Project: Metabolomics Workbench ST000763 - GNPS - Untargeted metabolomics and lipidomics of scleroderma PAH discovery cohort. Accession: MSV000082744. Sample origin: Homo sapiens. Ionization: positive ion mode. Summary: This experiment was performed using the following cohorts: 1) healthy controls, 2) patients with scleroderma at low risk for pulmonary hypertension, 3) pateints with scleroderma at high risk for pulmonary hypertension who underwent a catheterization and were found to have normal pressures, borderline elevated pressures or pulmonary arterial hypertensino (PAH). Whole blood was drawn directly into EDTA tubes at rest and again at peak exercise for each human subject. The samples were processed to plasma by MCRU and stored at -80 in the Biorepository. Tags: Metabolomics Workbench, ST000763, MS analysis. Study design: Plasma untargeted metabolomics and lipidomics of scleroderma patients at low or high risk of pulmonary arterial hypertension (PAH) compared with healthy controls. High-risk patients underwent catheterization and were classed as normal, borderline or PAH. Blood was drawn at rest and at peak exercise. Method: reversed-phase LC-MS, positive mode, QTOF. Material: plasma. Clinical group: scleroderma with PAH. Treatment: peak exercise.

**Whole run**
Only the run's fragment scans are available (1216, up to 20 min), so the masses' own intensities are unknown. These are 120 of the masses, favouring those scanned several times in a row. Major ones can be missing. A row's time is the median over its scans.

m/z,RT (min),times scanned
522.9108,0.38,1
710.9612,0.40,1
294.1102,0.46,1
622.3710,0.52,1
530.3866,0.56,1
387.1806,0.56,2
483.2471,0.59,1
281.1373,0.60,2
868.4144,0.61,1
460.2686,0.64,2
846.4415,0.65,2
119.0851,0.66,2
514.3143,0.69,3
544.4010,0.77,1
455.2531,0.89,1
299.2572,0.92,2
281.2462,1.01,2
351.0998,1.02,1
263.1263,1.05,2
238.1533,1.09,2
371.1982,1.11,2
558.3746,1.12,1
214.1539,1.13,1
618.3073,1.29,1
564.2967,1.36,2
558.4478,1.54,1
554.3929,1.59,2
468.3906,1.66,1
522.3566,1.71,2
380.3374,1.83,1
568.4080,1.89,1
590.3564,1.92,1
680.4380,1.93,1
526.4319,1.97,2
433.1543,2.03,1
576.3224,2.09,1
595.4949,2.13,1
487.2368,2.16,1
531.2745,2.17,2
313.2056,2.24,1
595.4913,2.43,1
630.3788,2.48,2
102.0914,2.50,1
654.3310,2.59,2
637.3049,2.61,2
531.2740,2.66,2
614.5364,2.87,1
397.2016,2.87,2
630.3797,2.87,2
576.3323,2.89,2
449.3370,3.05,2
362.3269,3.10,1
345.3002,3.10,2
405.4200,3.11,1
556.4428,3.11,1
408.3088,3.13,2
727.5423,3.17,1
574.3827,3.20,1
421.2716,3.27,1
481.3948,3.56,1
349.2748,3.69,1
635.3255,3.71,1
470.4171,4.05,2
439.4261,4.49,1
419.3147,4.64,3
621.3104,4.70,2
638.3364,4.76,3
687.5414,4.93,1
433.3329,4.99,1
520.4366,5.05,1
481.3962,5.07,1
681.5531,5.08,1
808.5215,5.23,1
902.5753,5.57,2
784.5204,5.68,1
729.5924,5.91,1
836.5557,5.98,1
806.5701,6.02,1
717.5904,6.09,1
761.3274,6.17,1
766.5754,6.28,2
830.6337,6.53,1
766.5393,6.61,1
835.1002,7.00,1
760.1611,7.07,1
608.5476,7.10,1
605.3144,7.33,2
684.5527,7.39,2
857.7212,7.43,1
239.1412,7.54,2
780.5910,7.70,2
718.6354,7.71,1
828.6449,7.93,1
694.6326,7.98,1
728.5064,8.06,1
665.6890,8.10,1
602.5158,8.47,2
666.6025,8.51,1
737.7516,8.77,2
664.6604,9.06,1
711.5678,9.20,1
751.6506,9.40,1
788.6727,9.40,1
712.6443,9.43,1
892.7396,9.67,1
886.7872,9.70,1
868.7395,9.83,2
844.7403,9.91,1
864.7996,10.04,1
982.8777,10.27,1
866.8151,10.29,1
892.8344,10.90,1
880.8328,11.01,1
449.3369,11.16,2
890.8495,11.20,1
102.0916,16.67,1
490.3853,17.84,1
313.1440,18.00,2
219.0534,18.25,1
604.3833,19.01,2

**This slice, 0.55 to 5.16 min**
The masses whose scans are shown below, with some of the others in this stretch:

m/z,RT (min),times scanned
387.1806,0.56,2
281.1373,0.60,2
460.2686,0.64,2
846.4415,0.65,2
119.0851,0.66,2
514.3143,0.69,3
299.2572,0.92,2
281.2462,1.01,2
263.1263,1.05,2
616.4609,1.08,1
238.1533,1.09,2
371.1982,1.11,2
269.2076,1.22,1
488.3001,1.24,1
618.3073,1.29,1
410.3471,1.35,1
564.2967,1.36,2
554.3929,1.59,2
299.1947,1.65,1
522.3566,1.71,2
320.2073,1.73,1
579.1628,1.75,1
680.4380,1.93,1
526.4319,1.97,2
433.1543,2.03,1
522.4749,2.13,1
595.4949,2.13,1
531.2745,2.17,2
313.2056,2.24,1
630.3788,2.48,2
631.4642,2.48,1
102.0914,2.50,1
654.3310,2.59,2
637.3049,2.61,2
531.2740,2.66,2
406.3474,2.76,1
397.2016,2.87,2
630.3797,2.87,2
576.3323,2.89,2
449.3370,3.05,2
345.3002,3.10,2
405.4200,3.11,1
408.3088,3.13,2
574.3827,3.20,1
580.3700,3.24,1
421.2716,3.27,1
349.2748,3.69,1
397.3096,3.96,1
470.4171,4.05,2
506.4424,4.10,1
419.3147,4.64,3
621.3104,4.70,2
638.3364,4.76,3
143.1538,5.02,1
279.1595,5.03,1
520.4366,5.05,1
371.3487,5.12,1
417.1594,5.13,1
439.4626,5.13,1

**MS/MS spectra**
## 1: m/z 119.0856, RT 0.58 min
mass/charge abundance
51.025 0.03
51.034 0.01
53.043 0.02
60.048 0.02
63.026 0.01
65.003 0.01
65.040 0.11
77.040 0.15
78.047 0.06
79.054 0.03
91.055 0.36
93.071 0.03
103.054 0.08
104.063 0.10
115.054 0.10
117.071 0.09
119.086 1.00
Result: Fragments: 103.054 C8H7+, 91.055 C7H7+, 79.054 C6H7+. Composition C9H11+; not identified further. Class: Benzene and substituted derivatives.

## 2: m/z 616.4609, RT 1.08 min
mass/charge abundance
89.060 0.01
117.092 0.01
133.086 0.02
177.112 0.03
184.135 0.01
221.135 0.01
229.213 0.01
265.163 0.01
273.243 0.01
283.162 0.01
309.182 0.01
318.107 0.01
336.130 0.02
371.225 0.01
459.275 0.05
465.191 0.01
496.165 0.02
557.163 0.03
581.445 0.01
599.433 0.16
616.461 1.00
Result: Peaks explained: 599.433 C30H63O11+, 177.112 C8H17O4+, 133.086 C6H13O3+. Likely formula C30H62O11 ([M+NH4]+, ion C30H66NO11+).
Chance of each structure for C30H62O11 [M+NH4]+:
  45% CCCCCCCCCCOCCOCCOCCOCCOCCOCCOCCOCCOCCOCCO
  5% CCCCCCC(CCC)OCCOCCOCCOCCOCCOCCOCCOCCOCCOCCO
  50% other

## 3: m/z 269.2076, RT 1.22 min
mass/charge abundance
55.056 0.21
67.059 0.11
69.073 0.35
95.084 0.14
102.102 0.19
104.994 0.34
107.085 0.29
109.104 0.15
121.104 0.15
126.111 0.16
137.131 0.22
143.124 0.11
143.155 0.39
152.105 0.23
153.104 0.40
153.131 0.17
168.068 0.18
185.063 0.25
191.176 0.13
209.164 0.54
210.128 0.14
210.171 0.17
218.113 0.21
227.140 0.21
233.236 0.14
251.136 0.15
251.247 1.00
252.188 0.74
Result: Fragments with one fitting formula: 102.102 C4H12N3+.

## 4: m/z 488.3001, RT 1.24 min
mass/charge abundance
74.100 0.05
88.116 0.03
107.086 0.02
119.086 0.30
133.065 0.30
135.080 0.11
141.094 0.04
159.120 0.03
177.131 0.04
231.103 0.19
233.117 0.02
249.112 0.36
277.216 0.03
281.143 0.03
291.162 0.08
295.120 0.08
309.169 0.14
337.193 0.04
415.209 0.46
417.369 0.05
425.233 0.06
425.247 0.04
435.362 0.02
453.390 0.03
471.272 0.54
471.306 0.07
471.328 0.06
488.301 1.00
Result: Tentative composition C28H42NO6+.

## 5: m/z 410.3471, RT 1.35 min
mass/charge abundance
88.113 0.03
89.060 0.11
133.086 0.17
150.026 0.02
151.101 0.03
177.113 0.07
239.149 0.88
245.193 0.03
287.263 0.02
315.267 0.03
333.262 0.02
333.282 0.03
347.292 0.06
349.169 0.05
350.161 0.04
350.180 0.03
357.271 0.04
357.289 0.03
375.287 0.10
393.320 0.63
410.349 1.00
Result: Likely formula C21H44O6 ([M+NH4]+, ion C21H48NO6+).

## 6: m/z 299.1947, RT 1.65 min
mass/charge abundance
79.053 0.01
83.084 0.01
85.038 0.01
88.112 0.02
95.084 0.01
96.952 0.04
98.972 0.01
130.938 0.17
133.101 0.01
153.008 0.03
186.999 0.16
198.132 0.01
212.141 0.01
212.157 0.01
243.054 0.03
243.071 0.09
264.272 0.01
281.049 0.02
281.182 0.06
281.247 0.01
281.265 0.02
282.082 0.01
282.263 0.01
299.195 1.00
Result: Fragments with one fitting formula: 133.101 C10H13+, 88.112 C5H14N+.

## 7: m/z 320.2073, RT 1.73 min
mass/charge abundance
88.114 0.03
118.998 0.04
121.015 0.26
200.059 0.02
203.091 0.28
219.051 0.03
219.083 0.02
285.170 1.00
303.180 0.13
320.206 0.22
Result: Losses from the precursor: NH3 to 303.180, H2O + NH3 to 285.170. Candidate ion formulas, none certain: C15H30NO6+ 0.81.

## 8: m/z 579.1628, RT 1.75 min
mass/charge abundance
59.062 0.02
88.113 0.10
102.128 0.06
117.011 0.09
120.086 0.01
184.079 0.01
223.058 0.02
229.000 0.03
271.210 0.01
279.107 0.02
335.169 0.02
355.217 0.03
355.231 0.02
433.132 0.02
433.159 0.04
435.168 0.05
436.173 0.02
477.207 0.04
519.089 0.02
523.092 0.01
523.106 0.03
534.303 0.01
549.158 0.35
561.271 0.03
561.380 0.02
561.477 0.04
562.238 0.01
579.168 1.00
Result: Fragments with one fitting formula: 102.128 C6H16N+, 88.113 C5H14N+.

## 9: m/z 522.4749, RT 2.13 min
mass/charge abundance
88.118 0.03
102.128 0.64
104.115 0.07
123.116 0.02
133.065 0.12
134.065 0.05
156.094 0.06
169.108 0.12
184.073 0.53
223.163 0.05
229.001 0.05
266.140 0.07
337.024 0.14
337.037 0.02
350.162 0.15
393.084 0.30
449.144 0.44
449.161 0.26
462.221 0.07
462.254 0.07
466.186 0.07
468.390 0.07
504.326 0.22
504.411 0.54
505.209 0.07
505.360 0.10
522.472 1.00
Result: Fragments with one fitting formula: 169.108 C7H13N4O+, 102.128 C6H16N+.

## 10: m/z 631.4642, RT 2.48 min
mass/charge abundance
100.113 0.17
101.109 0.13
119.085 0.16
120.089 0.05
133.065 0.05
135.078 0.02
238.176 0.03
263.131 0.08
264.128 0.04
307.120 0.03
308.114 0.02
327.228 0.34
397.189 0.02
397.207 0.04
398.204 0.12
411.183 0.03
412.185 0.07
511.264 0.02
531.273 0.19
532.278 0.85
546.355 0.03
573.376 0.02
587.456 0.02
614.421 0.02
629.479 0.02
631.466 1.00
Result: Fragments with one fitting formula: 119.085 C9H11+, 100.113 C6H14N+.

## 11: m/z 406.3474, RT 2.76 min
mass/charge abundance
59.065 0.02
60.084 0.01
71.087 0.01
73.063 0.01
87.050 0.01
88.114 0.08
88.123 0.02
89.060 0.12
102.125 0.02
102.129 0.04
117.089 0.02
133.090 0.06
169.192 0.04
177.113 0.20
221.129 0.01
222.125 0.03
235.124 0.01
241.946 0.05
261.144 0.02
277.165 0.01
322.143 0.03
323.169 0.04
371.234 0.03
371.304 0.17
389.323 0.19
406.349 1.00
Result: Losses from the precursor: NH3 to 389.323. Fragments with one fitting formula: 89.060 C4H9O2+.

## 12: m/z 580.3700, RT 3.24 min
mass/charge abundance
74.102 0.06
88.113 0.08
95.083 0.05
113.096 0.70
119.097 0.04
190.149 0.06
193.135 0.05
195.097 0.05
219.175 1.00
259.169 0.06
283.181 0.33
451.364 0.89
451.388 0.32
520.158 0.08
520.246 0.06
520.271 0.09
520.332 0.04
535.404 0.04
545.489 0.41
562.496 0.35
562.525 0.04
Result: Fragments with one fitting formula: 113.096 C7H13O+.

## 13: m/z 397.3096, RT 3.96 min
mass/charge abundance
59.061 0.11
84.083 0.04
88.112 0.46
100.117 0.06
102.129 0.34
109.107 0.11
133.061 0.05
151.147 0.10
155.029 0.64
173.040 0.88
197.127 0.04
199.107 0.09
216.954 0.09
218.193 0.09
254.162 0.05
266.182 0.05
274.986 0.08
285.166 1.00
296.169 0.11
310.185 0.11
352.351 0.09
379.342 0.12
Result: Fragments with one fitting formula: 151.147 C11H19+, 88.112 C5H14N+, 59.061 C2H7N2+.

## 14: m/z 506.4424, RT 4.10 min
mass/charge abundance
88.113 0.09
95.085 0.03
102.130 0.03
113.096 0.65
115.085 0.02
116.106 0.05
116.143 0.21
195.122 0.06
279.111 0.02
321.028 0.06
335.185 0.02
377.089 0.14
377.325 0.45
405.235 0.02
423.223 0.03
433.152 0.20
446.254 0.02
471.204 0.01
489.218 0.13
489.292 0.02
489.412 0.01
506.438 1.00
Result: Fragments with one fitting formula: 116.143 C7H18N+, 95.085 C7H11+, 88.113 C5H14N+. Candidate ion formulas, none certain: C28H60NO6+ 0.57.

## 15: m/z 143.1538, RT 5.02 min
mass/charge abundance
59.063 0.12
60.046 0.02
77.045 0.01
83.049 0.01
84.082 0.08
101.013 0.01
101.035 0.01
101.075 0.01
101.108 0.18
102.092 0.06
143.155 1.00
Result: Losses from the precursor: C3H6 to 101.108. Tentative composition C8H19N2+. The call may need more than this one scan.

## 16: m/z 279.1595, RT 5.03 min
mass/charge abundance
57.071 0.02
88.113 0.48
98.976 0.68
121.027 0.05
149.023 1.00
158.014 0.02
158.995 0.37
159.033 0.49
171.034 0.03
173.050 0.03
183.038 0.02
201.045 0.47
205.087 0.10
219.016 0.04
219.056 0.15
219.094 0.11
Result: Tentative composition C16H23O4+. Possibly formed in the source. Some main peaks are unassigned, so the spectrum may be mixed.

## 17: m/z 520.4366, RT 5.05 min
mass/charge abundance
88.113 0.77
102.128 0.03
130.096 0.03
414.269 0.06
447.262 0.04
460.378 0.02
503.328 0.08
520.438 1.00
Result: Candidate ion formulas, none certain: C32H58NO4+ 0.51. Under C32H58NO4+: peaks explained: 102.128 C6H16N+, 88.113 C5H14N+.

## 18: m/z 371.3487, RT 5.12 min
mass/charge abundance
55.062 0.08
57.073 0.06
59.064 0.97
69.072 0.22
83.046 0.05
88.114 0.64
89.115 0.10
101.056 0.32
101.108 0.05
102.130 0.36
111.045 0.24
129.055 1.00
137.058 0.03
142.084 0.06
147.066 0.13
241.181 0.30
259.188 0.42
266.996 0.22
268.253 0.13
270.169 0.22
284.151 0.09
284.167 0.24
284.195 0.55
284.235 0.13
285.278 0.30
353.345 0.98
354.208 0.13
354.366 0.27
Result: Fragments with one fitting formula: 129.055 C6H9O3+, 111.045 C6H7O2+, 101.108 C5H13N2+.

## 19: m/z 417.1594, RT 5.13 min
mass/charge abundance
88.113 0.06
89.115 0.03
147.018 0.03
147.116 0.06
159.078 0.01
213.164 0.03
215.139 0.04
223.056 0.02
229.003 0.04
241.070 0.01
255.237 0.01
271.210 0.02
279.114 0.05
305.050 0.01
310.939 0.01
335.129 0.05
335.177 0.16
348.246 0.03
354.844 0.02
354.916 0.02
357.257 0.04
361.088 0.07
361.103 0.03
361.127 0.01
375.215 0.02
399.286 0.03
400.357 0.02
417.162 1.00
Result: Tentative composition C19H31O6P2+. This scan alone may not settle the call.

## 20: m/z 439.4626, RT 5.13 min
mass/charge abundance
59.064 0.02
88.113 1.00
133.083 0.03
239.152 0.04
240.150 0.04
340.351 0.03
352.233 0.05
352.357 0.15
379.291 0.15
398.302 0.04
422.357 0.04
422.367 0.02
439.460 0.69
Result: Assigned product ions: 352.357 C23H46NO+, 88.113 C5H14N+. Likely formula C28H59N2O ([M]+, ion C28H59N2O+).
Chance of each structure for C28H59N2O [M]+:
  14% CCCCCCCCCCCCCCCCCCCCCC(=O)NC[N+](C)(C)CCC (in silico)
  86% other

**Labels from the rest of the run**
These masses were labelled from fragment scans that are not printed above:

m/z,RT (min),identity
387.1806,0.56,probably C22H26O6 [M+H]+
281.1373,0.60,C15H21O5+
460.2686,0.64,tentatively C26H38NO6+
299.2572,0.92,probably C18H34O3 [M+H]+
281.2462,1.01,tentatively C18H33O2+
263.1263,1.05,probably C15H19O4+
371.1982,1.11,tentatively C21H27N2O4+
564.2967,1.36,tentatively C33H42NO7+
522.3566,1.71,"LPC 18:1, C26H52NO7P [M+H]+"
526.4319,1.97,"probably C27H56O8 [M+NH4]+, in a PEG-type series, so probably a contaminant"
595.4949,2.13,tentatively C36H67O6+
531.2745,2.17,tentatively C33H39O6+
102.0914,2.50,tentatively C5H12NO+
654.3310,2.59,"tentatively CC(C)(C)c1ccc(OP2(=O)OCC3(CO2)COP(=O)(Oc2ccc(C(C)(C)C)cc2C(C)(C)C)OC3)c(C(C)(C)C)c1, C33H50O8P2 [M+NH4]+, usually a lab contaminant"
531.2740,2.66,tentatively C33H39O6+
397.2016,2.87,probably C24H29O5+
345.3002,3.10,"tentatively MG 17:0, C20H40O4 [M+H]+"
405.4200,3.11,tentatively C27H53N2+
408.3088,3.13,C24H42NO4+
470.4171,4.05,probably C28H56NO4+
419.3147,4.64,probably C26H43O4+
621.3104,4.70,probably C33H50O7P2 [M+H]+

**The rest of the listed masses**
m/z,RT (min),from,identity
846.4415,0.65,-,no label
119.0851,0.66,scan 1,C9H11+
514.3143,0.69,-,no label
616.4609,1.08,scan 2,probably C30H62O11 [M+NH4]+
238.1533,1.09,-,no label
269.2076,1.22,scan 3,no label
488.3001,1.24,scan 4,tentatively C28H42NO6+
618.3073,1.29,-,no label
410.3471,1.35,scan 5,probably C21H44O6 [M+NH4]+
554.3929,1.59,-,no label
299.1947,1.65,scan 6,no label
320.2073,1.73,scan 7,no label
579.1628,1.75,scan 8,no label
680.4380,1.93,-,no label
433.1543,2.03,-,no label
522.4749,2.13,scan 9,no label
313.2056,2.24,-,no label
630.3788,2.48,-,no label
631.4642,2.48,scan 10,no label
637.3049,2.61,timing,"probably [M+H]+ of the molecule that gives 654.3310 (C33H50O8P2), usually a lab contaminant"
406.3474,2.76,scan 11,no label
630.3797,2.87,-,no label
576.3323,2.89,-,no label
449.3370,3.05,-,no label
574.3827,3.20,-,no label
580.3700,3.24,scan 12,no label
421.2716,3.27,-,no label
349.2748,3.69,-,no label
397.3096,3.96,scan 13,no label
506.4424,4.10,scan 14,no label
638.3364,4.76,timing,probably [M+NH4]+ of the molecule that gives 621.3104 (C33H50O7P2)
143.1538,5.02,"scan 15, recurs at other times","tentatively C8H19N2+ (perhaps background, or a peak's tail)"
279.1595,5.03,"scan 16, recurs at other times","tentatively C16H23O4+ (the spectrum may be mixed) (perhaps background, or a peak's tail)"
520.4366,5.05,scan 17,no label
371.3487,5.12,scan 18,no label
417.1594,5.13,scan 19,tentatively C19H31O6P2+
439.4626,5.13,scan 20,probably C28H59N2O [M]+

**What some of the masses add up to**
- At 2.59 min, 2 masses probably come from one molecule, tentatively CC(C)(C)c1ccc(OP2(=O)OCC3(CO2)COP(=O)(Oc2ccc(C(C)(C)C)cc2C(C)(C)C)OC3)c(C(C)(C)C)c1 (C33H50O8P2), usually a lab contaminant: 654.3310 [M+NH4]+ and 637.3049 [M+H]+.
- At 4.70 min, 2 masses probably come from one molecule, C33H50O7P2: 621.3104 [M+H]+ and 638.3364 [M+NH4]+.